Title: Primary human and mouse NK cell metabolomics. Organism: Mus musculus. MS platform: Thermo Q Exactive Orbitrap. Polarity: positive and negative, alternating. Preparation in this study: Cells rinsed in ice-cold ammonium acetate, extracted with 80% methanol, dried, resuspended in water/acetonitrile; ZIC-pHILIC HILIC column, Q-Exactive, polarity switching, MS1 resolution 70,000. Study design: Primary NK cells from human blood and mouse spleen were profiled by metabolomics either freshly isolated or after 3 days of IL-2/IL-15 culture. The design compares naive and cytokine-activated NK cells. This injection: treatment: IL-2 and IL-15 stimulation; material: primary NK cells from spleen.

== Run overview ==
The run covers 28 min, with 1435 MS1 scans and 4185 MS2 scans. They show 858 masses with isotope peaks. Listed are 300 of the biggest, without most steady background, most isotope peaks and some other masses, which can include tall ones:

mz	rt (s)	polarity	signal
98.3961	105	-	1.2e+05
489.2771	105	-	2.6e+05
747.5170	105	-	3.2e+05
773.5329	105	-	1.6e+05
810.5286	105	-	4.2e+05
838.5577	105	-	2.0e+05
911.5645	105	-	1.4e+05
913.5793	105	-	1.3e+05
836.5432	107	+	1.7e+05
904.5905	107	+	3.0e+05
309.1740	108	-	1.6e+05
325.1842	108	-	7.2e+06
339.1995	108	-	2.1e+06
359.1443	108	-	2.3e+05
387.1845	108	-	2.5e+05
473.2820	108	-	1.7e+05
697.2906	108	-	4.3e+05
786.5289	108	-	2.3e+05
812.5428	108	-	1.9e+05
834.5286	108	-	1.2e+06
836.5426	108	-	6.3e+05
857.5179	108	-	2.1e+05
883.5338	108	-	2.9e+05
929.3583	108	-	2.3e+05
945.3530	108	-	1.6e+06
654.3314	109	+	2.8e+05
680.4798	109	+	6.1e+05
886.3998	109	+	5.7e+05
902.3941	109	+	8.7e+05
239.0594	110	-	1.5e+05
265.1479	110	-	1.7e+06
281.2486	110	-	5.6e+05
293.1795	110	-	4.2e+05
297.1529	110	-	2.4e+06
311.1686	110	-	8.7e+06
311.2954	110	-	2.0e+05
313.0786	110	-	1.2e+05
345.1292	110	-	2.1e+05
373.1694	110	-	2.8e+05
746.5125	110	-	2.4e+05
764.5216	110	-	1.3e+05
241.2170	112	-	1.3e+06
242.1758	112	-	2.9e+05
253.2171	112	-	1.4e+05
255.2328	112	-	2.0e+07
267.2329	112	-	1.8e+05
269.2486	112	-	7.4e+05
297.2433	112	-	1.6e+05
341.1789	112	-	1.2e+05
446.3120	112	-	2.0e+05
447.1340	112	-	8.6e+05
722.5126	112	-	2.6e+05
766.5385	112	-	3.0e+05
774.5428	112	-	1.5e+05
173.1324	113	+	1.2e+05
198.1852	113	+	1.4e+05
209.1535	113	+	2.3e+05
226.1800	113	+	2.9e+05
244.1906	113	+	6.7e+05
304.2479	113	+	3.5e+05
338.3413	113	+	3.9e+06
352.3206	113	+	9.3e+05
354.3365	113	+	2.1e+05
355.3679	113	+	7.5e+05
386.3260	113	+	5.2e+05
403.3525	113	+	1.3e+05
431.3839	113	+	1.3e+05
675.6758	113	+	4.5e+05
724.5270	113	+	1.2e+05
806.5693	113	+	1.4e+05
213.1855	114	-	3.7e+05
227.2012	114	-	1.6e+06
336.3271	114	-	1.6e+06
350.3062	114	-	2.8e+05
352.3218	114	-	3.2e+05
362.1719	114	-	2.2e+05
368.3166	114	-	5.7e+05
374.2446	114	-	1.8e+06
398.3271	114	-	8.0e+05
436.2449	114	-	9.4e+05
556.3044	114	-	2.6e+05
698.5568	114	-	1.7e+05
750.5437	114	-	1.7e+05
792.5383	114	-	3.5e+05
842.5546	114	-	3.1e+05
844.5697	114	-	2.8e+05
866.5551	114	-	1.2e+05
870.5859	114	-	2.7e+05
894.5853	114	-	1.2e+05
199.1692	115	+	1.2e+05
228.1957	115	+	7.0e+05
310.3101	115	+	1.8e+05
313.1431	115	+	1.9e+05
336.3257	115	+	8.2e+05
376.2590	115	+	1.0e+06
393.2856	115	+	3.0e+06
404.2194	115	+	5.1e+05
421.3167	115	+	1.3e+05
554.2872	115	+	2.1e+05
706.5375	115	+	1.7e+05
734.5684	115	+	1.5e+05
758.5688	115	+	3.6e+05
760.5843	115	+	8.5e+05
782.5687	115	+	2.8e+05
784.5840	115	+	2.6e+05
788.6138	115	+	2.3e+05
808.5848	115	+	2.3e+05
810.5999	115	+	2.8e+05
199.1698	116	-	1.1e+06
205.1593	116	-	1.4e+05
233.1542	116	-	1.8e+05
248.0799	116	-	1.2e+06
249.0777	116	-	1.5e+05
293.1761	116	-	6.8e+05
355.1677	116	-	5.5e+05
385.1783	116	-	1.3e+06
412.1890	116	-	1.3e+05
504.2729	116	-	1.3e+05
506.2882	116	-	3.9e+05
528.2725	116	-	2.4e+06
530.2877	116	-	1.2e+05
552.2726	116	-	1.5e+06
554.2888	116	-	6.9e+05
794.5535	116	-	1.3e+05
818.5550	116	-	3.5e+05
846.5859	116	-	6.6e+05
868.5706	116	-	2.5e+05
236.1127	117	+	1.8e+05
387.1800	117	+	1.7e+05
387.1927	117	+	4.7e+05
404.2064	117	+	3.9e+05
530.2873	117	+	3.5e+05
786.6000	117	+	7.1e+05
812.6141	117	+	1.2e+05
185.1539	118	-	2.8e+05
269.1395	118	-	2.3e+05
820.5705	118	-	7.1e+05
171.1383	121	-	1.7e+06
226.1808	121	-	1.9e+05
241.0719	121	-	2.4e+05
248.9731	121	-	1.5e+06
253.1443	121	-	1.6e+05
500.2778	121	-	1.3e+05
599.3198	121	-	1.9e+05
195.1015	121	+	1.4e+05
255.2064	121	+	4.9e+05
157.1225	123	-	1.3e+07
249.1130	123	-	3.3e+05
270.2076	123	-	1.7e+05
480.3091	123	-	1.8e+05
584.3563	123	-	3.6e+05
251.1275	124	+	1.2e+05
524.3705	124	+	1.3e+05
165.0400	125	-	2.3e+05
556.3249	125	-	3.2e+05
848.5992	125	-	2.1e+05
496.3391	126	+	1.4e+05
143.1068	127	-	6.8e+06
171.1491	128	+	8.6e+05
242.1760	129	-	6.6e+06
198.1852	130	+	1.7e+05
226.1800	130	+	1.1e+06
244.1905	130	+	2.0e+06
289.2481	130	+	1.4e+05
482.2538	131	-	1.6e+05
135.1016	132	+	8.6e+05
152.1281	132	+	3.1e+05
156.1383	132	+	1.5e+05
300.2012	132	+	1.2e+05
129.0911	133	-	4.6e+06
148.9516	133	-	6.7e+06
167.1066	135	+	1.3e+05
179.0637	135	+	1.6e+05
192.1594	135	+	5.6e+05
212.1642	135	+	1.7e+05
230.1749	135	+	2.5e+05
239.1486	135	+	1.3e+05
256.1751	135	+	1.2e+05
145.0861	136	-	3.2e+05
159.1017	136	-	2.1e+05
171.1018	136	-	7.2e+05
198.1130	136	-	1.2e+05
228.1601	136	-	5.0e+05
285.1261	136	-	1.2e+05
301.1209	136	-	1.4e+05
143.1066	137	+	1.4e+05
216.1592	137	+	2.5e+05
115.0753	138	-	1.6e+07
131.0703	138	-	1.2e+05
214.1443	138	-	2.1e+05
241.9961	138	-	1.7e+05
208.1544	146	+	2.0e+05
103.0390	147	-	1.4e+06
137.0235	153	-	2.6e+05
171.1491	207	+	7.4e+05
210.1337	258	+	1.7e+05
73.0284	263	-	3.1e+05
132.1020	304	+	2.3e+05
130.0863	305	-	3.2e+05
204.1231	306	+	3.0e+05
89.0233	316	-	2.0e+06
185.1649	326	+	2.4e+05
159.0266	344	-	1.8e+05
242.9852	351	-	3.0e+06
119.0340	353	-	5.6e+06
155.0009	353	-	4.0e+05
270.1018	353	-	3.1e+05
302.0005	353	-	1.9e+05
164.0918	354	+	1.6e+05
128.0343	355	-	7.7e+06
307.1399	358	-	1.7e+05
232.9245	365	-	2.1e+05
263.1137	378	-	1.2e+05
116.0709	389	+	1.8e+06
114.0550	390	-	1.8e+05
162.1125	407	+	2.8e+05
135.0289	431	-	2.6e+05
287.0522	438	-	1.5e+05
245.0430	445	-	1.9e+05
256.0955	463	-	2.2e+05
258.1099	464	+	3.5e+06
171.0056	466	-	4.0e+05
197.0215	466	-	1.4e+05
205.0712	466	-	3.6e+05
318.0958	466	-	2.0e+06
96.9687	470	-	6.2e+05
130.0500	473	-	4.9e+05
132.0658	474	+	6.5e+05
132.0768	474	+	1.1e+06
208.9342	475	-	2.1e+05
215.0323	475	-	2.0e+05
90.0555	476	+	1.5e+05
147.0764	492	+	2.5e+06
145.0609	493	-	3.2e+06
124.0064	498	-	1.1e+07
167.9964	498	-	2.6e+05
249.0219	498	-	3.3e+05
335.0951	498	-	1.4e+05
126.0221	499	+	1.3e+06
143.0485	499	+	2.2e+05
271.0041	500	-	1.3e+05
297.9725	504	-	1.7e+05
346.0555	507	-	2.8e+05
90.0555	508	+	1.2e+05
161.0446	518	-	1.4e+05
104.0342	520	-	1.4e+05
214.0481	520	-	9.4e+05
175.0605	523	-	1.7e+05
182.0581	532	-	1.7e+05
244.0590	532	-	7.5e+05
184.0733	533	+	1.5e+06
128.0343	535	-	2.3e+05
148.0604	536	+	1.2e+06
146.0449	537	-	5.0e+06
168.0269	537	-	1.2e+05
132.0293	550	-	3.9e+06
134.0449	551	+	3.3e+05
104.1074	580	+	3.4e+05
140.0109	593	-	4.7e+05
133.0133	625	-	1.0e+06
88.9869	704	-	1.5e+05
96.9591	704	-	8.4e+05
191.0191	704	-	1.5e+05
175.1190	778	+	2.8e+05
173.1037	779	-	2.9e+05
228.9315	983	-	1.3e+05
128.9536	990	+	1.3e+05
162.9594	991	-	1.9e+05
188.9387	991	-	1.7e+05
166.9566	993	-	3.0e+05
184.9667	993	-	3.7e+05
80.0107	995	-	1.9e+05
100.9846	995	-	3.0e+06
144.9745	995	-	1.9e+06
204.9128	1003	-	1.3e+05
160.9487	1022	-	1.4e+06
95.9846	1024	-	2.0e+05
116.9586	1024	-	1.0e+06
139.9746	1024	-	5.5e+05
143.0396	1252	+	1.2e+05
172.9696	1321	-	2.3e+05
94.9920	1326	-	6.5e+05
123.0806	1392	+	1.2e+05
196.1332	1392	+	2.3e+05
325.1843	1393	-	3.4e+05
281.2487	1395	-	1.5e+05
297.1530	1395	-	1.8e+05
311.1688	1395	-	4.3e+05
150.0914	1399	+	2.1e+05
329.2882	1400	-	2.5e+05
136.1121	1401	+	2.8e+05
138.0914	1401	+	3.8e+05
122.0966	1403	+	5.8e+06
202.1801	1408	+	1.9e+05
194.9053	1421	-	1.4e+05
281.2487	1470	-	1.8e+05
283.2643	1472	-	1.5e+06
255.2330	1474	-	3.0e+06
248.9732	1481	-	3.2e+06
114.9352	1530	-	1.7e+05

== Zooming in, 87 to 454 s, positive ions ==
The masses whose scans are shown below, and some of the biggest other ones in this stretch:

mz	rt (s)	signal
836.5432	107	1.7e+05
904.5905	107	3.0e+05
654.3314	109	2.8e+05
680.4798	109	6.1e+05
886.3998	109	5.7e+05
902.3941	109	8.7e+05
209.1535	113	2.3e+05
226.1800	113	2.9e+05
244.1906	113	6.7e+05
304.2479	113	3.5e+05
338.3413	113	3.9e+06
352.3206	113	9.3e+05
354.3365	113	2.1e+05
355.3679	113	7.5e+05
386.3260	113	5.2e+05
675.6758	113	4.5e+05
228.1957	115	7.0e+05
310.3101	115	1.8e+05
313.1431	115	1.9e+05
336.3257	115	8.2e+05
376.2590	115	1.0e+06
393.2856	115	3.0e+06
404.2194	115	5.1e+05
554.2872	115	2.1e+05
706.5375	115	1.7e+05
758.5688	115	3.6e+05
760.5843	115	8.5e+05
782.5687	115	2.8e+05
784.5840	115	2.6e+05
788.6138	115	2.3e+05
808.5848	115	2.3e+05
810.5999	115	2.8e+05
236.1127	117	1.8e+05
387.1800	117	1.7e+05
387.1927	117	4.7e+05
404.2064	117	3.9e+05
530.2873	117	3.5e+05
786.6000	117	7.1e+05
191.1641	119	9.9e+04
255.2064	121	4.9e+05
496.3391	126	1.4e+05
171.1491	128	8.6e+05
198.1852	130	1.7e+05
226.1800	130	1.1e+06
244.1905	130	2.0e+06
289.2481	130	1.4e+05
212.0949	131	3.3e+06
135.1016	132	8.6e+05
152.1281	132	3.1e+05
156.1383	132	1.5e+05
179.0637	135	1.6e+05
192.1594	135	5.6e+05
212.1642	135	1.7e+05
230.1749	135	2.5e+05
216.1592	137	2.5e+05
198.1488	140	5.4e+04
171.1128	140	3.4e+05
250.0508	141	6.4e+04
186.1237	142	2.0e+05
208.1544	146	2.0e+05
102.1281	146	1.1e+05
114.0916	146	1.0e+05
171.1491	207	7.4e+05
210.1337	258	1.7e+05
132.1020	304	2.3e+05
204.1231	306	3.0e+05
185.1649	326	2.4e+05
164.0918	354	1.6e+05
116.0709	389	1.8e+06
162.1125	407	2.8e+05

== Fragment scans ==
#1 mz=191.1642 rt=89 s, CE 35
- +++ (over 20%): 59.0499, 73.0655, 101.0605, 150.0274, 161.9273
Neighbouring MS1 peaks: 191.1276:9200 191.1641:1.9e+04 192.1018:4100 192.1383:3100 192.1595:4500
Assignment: Ion formula probably C10H23O3+.
Annotated peaks:
101.0605 C5H9O2+
73.0655 C4H9O+
59.0499 C3H7O+

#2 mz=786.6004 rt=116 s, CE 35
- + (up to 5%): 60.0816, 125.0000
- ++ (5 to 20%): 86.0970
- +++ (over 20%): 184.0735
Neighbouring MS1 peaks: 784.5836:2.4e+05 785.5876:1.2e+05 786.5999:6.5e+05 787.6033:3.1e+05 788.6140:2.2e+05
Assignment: Ion formula C44H85NO8P+; adduct and structure open.
Annotated peaks:
184.0735 C5H15NO4P+
125.0000 C2H6O4P+
86.0970 C5H12N+

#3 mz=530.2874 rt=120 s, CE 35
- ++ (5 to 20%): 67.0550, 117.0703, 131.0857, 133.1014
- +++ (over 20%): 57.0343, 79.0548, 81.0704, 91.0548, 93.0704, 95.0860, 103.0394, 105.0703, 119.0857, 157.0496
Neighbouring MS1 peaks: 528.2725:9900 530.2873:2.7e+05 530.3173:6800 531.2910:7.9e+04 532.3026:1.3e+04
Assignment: Ion formula C26H45NO8P+; adduct and structure open.
Annotated peaks:
157.0496 C7H9O4+
133.1014 C10H13+
131.0857 C10H11+
119.0857 C9H11+
117.0703 C9H9+
105.0703 C8H9+
103.0394 C4H7O3+
95.0860 C7H11+
93.0704 C7H9+
91.0548 C7H7+
81.0704 C6H9+
79.0548 C6H7+
67.0550 C5H7+
57.0343 C3H5O+

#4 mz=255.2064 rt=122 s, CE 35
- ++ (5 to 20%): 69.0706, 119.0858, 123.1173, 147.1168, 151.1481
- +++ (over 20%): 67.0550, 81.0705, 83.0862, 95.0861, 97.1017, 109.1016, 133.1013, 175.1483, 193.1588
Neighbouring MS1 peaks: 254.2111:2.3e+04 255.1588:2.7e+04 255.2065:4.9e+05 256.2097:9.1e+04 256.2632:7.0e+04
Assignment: Ion formula C14H27N2O2+; adduct and structure open.
Annotated peaks:
193.1588 C13H21O+
175.1483 C13H19+
151.1481 C11H19+
147.1168 C11H15+
133.1013 C10H13+
123.1173 C9H15+
119.0858 C9H11+
109.1016 C8H13+
97.1017 C7H13+
95.0861 C7H11+
83.0862 C6H11+
81.0705 C6H9+
69.0706 C5H9+
67.0550 C5H7+

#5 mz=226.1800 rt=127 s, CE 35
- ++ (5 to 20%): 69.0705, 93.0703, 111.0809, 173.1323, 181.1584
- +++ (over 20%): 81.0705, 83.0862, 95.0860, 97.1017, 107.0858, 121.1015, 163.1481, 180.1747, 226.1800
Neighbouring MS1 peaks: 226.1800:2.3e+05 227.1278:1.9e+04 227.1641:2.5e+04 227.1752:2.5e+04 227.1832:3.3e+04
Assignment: Level 3: related to the [M+H-H2O]+ ion of Brassylic acid, O=C(O)CCCCCCCCCCCC(=O)O, with +HN -O (-0.9840 Da). That gives C13H24NO2+. Probably O replaced by NH (such as acid to amide); the site is not known. The formula is firmer than the structure.
Annotated peaks:
226.1800 C13H24NO2+ (precursor)
181.1584 C12H21O+
180.1747 C12H22N+
173.1323 C13H17+
163.1481 C12H19+
121.1015 C9H13+
111.0809 C7H11O+
107.0858 C8H11+
97.1017 C7H13+
95.0860 C7H11+
93.0703 C7H9+
83.0862 C6H11+
81.0705 C6H9+

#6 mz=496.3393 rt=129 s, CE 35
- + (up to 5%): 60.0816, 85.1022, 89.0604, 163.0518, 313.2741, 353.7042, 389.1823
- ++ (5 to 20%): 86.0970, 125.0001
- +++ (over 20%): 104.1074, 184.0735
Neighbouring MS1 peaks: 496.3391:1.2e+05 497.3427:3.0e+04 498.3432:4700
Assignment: Fragments are those of a lysophosphatidylcholine. Mass fits LPC 16:0, C24H50NO7P, as [M+H]+. The spectrum gives chain length, not branching or attachment site.
Annotated peaks:
184.0735 C5H15NO4P+
125.0001 C2H6O4P+
104.1074 C5H14NO+
86.0970 C5H12N+

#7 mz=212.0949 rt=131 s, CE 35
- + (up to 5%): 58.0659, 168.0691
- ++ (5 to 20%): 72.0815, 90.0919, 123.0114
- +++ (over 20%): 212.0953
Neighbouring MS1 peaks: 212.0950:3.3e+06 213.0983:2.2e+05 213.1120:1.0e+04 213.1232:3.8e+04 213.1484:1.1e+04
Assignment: Ion formula C7H18NO4S+; adduct and structure open.
Annotated peaks:
212.0953 C7H18NO4S+ (precursor)
168.0691 C5H14NO3S+
123.0114 C3H7O3S+
90.0919 C4H12NO+
72.0815 C4H10N+
58.0659 C3H8N+

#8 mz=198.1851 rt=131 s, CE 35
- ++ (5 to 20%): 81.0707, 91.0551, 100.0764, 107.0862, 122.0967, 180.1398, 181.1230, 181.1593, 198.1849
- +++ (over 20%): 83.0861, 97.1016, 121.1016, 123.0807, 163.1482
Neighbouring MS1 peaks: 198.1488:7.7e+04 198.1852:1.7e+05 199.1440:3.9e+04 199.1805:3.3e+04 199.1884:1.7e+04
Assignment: Ion formula C12H24NO+; adduct and structure open.
Annotated peaks:
198.1849 C12H24NO+ (precursor)
181.1593 C12H21O+
163.1482 C12H19+
121.1016 C9H13+
107.0862 C8H11+
100.0764 C5H10NO+
97.1016 C7H13+
91.0551 C7H7+
83.0861 C6H11+
81.0707 C6H9+

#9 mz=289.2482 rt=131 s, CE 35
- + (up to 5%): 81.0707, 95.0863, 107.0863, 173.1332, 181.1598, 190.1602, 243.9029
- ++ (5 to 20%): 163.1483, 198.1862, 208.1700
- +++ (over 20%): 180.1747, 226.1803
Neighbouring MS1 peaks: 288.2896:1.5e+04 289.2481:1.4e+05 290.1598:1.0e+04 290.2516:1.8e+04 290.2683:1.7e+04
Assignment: Ion formula probably C15H33N2O3+.
Annotated peaks:
226.1803 C13H24NO2+
208.1700 C13H22NO+
198.1862 C12H24NO+
180.1747 C12H22N+
163.1483 C12H19+
107.0863 C8H11+
81.0707 C6H9+

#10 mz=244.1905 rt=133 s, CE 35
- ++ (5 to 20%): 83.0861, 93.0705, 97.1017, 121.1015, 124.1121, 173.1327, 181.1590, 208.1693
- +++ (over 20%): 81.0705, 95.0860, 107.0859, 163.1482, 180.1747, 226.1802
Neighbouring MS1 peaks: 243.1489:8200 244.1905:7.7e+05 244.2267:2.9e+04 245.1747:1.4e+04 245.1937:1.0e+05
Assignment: C13H26NO3+; most likely C13H25NO3 as [M+H]+. No structure assigned. Likely class: Fatty Acyls.
Structure candidates for C13H25NO3 [M+H]+, most likely first:
21% 13-amino-13-oxotridecanoic acid, NC(=O)CCCCCCCCCCCC(=O)O (in silico)
79% none of these
Annotated peaks:
226.1802 C13H24NO2+
208.1693 C13H22NO+
181.1590 C12H21O+
180.1747 C12H22N+
173.1327 C13H17+
163.1482 C12H19+
124.1121 C8H14N+
121.1015 C9H13+
107.0859 C8H11+
97.1017 C7H13+
95.0860 C7H11+
93.0705 C7H9+
83.0861 C6H11+
81.0705 C6H9+

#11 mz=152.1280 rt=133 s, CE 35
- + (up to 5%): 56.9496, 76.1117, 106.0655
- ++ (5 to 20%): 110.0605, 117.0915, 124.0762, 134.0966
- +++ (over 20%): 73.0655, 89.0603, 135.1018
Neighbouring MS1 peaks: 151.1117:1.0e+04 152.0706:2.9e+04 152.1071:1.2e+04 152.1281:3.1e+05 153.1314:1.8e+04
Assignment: [M+NH4]+ of C6H14O3, probably 2-(2-Ethoxyethoxy)ethanol, CCOCCOCCO. Likely class: Organooxygen compounds.
Structure candidates for C6H14O3 [M+NH4]+, most likely first:
79% 2-(2-Ethoxyethoxy)ethanol, CCOCCOCCO
21% none of these
Annotated peaks:
135.1018 C6H15O3+
117.0915 C6H13O2+
89.0603 C4H9O2+
73.0655 C4H9O+ from *CCOCC

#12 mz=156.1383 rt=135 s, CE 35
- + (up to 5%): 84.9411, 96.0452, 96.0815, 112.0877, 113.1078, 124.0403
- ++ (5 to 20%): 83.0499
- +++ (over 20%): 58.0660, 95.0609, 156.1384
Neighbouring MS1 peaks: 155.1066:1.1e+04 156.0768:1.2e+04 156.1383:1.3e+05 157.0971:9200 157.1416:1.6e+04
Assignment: Ion formula C9H18NO+; adduct and structure open. Possibly formed in the source.
Annotated peaks:
156.1384 C9H18NO+ (precursor)
83.0499 C5H7O+
58.0660 C3H8N+

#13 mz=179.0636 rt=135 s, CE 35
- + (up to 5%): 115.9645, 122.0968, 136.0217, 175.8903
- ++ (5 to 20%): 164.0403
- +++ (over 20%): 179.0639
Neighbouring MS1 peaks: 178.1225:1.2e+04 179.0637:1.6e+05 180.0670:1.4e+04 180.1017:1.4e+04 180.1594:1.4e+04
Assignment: C9H11N2S+; most likely C9H10N2S as [M+H]+. No structure assigned.
Annotated peaks:
179.0639 C9H11N2S+ (precursor)
136.0217 C7H6NS+

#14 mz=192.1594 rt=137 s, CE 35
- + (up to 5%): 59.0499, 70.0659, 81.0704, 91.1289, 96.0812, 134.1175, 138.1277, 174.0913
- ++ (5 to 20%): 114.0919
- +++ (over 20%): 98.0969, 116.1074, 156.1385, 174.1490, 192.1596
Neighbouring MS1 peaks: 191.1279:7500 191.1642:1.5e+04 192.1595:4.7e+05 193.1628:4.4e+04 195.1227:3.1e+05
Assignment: Putatively Triisopropanolamine (C9H21NO3, [M+H]+): CC(O)CN(CC(C)O)CC(C)O.
Annotated peaks:
192.1596 C9H22NO3+ (precursor)
174.1490 C9H20NO2+
156.1385 C9H18NO+
138.1277 C9H16N+
116.1074 C6H14NO+
114.0919 C6H12NO+
98.0969 C6H12N+
96.0812 C6H10N+
81.0704 C6H9+
59.0499 C3H7O+

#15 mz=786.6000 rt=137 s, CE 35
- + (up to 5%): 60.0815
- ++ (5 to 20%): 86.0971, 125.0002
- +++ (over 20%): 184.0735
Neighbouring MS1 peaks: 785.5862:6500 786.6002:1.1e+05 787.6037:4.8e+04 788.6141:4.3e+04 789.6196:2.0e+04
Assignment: Ion formula C44H85NO8P+; adduct and structure open.
Annotated peaks:
184.0735 C5H15NO4P+
125.0002 C2H6O4P+
86.0971 C5H12N+

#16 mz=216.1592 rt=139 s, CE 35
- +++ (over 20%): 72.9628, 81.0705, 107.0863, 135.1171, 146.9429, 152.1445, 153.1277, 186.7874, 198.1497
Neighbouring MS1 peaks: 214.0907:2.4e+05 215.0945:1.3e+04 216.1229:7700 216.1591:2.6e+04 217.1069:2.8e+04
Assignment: C11H22NO3+; most likely C11H21NO3 as [M+H]+. No structure assigned.
Annotated peaks:
198.1497 C11H20NO2+
153.1277 C10H17O+
152.1445 C10H18N+
135.1171 C10H15+
107.0863 C8H11+
81.0705 C6H9+

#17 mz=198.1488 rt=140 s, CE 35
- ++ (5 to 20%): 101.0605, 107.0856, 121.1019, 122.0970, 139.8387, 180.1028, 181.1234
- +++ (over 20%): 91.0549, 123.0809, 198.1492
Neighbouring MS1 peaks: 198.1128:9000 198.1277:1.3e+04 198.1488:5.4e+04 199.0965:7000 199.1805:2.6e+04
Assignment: Ion formula C11H20NO2+; adduct and structure open.
Annotated peaks:
198.1492 C11H20NO2+ (precursor)
181.1234 C11H17O2+
123.0809 C8H11O+
122.0970 C8H12N+
121.1019 C9H13+
107.0856 C8H11+
101.0605 C5H9O2+
91.0549 C7H7+

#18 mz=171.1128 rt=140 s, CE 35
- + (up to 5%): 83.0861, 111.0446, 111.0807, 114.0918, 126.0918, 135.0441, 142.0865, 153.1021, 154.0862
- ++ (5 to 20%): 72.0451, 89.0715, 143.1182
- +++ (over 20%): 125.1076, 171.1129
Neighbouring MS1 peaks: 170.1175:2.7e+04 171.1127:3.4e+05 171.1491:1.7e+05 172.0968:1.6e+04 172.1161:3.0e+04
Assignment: Ion formula C8H15N2O2+; adduct and structure open.
Annotated peaks:
171.1129 C8H15N2O2+ (precursor)
143.1182 C7H15N2O+
126.0918 C7H12NO+
125.1076 C7H13N2+
89.0715 C3H9N2O+
72.0451 C3H6NO+

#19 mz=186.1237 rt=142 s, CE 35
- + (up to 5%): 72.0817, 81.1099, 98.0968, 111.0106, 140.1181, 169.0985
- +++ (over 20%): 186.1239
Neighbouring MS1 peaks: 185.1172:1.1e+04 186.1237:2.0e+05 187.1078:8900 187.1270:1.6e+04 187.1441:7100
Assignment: Ion formula C8H16N3O2+; adduct and structure open.
Annotated peaks:
186.1239 C8H16N3O2+ (precursor)
169.0985 C8H13N2O2+
140.1181 C7H14N3+
98.0968 C6H12N+
72.0817 C4H10N+

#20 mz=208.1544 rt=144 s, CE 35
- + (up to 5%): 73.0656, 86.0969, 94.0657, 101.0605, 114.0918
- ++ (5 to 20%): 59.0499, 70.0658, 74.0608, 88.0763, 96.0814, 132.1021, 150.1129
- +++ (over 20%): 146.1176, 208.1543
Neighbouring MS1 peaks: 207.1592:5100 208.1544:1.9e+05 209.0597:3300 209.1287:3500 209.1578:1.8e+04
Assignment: Ion formula C9H22NO4+; adduct and structure open.
Structure candidates for C9H22NO4 [M]+, most likely first:
19% tris(2-hydroxyethyl)-(2-hydroxypropyl)azanium, CC(O)C[N+](CCO)(CCO)CCO
81% none of these
Annotated peaks:
208.1543 C9H22NO4+ (precursor)
150.1129 C6H16NO3+
146.1176 C7H16NO2+
132.1021 C6H14NO2+
114.0918 C6H12NO+
101.0605 C5H9O2+
96.0814 C6H10N+
88.0763 C4H10NO+
86.0969 C5H12N+
74.0608 C3H8NO+
73.0656 C4H9O+
70.0658 C4H8N+
59.0499 C3H7O+

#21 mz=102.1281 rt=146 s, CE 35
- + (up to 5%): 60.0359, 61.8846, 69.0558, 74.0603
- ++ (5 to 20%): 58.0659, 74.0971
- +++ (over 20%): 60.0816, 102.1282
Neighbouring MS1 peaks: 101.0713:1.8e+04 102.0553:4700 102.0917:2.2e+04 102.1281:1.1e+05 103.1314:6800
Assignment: Ion formula C6H16N+; adduct and structure open.
Annotated peaks:
102.1282 C6H16N+ (precursor)
74.0971 C4H12N+
60.0816 C3H10N+
58.0659 C3H8N+

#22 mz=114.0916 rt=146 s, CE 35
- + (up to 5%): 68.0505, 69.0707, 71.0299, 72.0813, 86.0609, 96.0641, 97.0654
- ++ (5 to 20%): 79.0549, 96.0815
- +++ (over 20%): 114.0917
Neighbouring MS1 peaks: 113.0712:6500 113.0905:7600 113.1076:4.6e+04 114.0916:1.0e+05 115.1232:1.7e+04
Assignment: Ion formula C6H12NO+; adduct and structure open.
Annotated peaks:
114.0917 C6H12NO+ (precursor)
97.0654 C6H9O+
96.0815 C6H10N+
86.0609 C4H8NO+
79.0549 C6H7+
72.0813 C4H10N+
69.0707 C5H9+
68.0505 C4H6N+

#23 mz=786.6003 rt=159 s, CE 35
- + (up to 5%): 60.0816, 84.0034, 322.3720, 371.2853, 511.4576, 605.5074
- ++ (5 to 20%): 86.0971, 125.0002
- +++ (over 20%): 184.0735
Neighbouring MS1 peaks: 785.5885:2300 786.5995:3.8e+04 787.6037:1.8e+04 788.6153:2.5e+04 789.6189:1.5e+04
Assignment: [M+H]+ of PC 36:2, C44H84NO8P (rule-based lipid annotation).
Annotated peaks:
184.0735 C5H15NO4P+
125.0002 C2H6O4P+
86.0971 C5H12N+

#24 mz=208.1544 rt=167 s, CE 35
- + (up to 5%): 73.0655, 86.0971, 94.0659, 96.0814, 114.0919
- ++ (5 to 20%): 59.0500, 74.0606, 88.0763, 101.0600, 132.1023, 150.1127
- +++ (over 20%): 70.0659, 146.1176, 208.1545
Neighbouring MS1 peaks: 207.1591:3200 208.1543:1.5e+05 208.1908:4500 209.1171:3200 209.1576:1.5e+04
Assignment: Ion formula C9H22NO4+; adduct and structure open.
Structure candidates for C9H22NO4 [M]+, most likely first:
19% tris(2-hydroxyethyl)-(2-hydroxypropyl)azanium, CC(O)C[N+](CCO)(CCO)CCO
81% none of these
Annotated peaks:
208.1545 C9H22NO4+ (precursor)
150.1127 C6H16NO3+
146.1176 C7H16NO2+
132.1023 C6H14NO2+
114.0919 C6H12NO+
101.0600 C5H9O2+
96.0814 C6H10N+
94.0659 C6H8N+
88.0763 C4H10NO+
86.0971 C5H12N+
74.0606 C3H8NO+
73.0655 C4H9O+
70.0659 C4H8N+
59.0500 C3H7O+

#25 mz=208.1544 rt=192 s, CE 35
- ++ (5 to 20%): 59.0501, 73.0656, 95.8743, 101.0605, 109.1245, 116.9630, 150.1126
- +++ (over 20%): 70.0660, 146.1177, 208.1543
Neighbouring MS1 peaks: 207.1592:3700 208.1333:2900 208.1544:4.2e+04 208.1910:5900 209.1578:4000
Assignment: Ion formula C9H22NO4+; adduct and structure open. This scan alone may not settle the call.
Structure candidates for C9H22NO4 [M]+, most likely first:
17% tris(2-hydroxyethyl)-(2-hydroxypropyl)azanium, CC(O)C[N+](CCO)(CCO)CCO
83% none of these
Annotated peaks:
208.1543 C9H22NO4+ (precursor)
150.1126 C6H16NO3+
146.1177 C7H16NO2+
101.0605 C5H9O2+
73.0656 C4H9O+
70.0660 C4H8N+
59.0501 C3H7O+

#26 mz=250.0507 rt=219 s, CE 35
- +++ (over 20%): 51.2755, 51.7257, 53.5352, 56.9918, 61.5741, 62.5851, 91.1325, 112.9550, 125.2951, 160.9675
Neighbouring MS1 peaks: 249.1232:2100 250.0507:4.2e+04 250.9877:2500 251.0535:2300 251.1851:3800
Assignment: Ion formula C7H17KNO4S+; adduct and structure open. Another ion of the same compound would help confirm this. Some main peaks are unassigned, so the spectrum may be mixed.

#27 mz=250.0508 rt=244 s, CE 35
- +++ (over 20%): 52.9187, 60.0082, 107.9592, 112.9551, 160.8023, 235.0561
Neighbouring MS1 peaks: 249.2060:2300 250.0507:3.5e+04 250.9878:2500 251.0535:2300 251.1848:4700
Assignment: Ion formula C7H17KNO4S+; adduct and structure open. Another ion of the same compound would help confirm this. Some main peaks are unassigned, so the spectrum may be mixed.

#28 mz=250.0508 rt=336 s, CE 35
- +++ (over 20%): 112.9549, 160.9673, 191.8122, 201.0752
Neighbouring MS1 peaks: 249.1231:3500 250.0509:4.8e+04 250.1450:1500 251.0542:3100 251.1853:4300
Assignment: Ion formula C7H17KNO4S+; adduct and structure open. Another ion of the same compound would help confirm this.
Annotated peaks:
160.9673 C3H6KO3S+

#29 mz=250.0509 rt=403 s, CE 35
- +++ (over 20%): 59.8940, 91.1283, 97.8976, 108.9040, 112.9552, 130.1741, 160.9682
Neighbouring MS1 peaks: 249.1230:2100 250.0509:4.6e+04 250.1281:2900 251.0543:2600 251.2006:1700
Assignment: Likely inorganic or metal-containing ion.

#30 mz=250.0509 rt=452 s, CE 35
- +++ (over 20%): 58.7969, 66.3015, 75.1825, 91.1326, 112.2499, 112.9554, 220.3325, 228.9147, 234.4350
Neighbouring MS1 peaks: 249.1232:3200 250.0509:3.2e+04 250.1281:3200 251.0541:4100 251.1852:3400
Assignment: Ion formula C7H17KNO4S+; adduct and structure open. Another ion of the same compound would help confirm this. Some main peaks are unassigned, so the spectrum may be mixed.

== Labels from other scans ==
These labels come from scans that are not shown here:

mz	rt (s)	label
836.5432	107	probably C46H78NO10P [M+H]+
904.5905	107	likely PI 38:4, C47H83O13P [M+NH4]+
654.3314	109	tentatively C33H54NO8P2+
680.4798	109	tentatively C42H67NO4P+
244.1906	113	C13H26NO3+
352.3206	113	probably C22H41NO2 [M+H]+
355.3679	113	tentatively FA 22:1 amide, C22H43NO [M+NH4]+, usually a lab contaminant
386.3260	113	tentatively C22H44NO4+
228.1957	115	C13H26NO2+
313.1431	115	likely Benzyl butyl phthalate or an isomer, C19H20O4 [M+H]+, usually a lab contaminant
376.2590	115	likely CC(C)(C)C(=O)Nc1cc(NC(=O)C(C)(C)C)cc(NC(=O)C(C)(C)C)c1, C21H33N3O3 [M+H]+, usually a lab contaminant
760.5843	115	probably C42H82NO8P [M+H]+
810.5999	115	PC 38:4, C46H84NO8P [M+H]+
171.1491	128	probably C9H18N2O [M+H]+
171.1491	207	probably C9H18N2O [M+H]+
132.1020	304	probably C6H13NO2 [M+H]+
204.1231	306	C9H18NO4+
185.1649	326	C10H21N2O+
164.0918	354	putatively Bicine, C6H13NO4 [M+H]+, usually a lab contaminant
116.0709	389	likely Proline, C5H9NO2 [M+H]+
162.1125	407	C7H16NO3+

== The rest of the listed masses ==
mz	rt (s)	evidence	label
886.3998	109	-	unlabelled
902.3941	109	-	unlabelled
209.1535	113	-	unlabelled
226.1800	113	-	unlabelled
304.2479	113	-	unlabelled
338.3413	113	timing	probably [M+H]+ of the molecule that gives 355.3679 (tentatively FA 22:1 amide), usually a lab contaminant
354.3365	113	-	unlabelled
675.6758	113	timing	probably [2M+H]+ of the molecule that gives 355.3679 (tentatively FA 22:1 amide), usually a lab contaminant
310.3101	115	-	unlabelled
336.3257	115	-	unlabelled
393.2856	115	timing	probably [M+NH4]+ of the molecule that gives 376.2590 (C21H33N3O3), usually a lab contaminant
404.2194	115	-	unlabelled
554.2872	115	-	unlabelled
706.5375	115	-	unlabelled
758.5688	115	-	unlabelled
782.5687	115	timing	probably [M+Na]+ of the molecule that gives 760.5843 (C42H82NO8P)
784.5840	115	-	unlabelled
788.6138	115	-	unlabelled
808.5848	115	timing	probably [M+Na]+ of the molecule that gives 786.6000 (PC 36:2)
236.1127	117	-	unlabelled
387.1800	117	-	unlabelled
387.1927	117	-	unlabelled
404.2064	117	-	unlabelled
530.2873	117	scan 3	C26H45NO8P+
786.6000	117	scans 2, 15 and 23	PC 36:2, C44H84NO8P [M+H]+
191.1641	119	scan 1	tentatively C10H23O3+
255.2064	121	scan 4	C14H27N2O2+
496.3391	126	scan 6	LPC 16:0, C24H50NO7P [M+H]+
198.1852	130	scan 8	C12H24NO+
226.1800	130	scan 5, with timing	probably [M+H-H2O]+ of the molecule that gives 244.1905 (C13H25NO3)
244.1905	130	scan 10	probably C13H25NO3 [M+H]+
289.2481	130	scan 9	tentatively C15H33N2O3+
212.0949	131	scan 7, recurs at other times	C7H18NO4S+ (perhaps background, or a peak's tail)
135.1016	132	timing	probably [M+H]+ of the molecule that gives 152.1281 (likely 2-(2-Ethoxyethoxy)ethanol), usually a lab contaminant
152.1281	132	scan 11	likely 2-(2-Ethoxyethoxy)ethanol, C6H14O3 [M+NH4]+, usually a lab contaminant
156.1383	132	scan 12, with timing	C9H18NO+, probably an in-source fragment of the molecule that gives 192.1594 (putatively Triisopropanolamine), usually a lab contaminant
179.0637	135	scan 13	probably C9H10N2S [M+H]+
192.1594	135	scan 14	putatively Triisopropanolamine, C9H21NO3 [M+H]+, usually a lab contaminant
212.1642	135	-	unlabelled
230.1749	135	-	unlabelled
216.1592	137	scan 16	probably C11H21NO3 [M+H]+
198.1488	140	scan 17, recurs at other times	C11H20NO2+ (perhaps background, or a peak's tail)
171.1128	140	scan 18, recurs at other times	C8H15N2O2+ (perhaps background, or a peak's tail)
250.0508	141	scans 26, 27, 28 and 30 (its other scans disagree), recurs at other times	probably C7H17KNO4S+ (the spectrum may be mixed) (perhaps background, or a peak's tail)
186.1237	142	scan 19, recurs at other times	C8H16N3O2+ (perhaps background, or a peak's tail)
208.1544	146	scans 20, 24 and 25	C9H22NO4+
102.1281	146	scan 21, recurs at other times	C6H16N+ (perhaps background, or a peak's tail)
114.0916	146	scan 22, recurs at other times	C6H12NO+ (perhaps background, or a peak's tail)
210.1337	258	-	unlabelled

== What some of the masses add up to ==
- At 113 s, 3 masses probably come from one molecule, tentatively FA 22:1 amide (C22H43NO), usually a lab contaminant: 355.3679 [M+NH4]+, 338.3413 [M+H]+ and 675.6758 [2M+H]+.
- At 115 s, 2 masses probably come from one molecule, likely CC(C)(C)C(=O)Nc1cc(NC(=O)C(C)(C)C)cc(NC(=O)C(C)(C)C)c1 (C21H33N3O3), usually a lab contaminant: 376.2590 [M+H]+ and 393.2856 [M+NH4]+.
- At 115 s, 2 masses probably come from one molecule, C42H82NO8P: 760.5843 [M+H]+ and 782.5687 [M+Na]+.
- At 117 s, 2 masses probably come from one molecule, PC 36:2 (C44H84NO8P): 786.6000 [M+H]+ and 808.5848 [M+Na]+.
- At 130 s, 2 masses probably come from one molecule, C13H25NO3: 244.1905 [M+H]+ and 226.1800 [M+H-H2O]+.
- At 132 s, 2 masses probably come from one molecule, likely 2-(2-Ethoxyethoxy)ethanol (C6H14O3), usually a lab contaminant: 152.1281 [M+NH4]+ and 135.1016 [M+H]+.
- At 135 s, 2 masses probably come from one molecule, putatively Triisopropanolamine (C9H21NO3), usually a lab contaminant: 192.1594 [M+H]+ and 156.1383 fragment.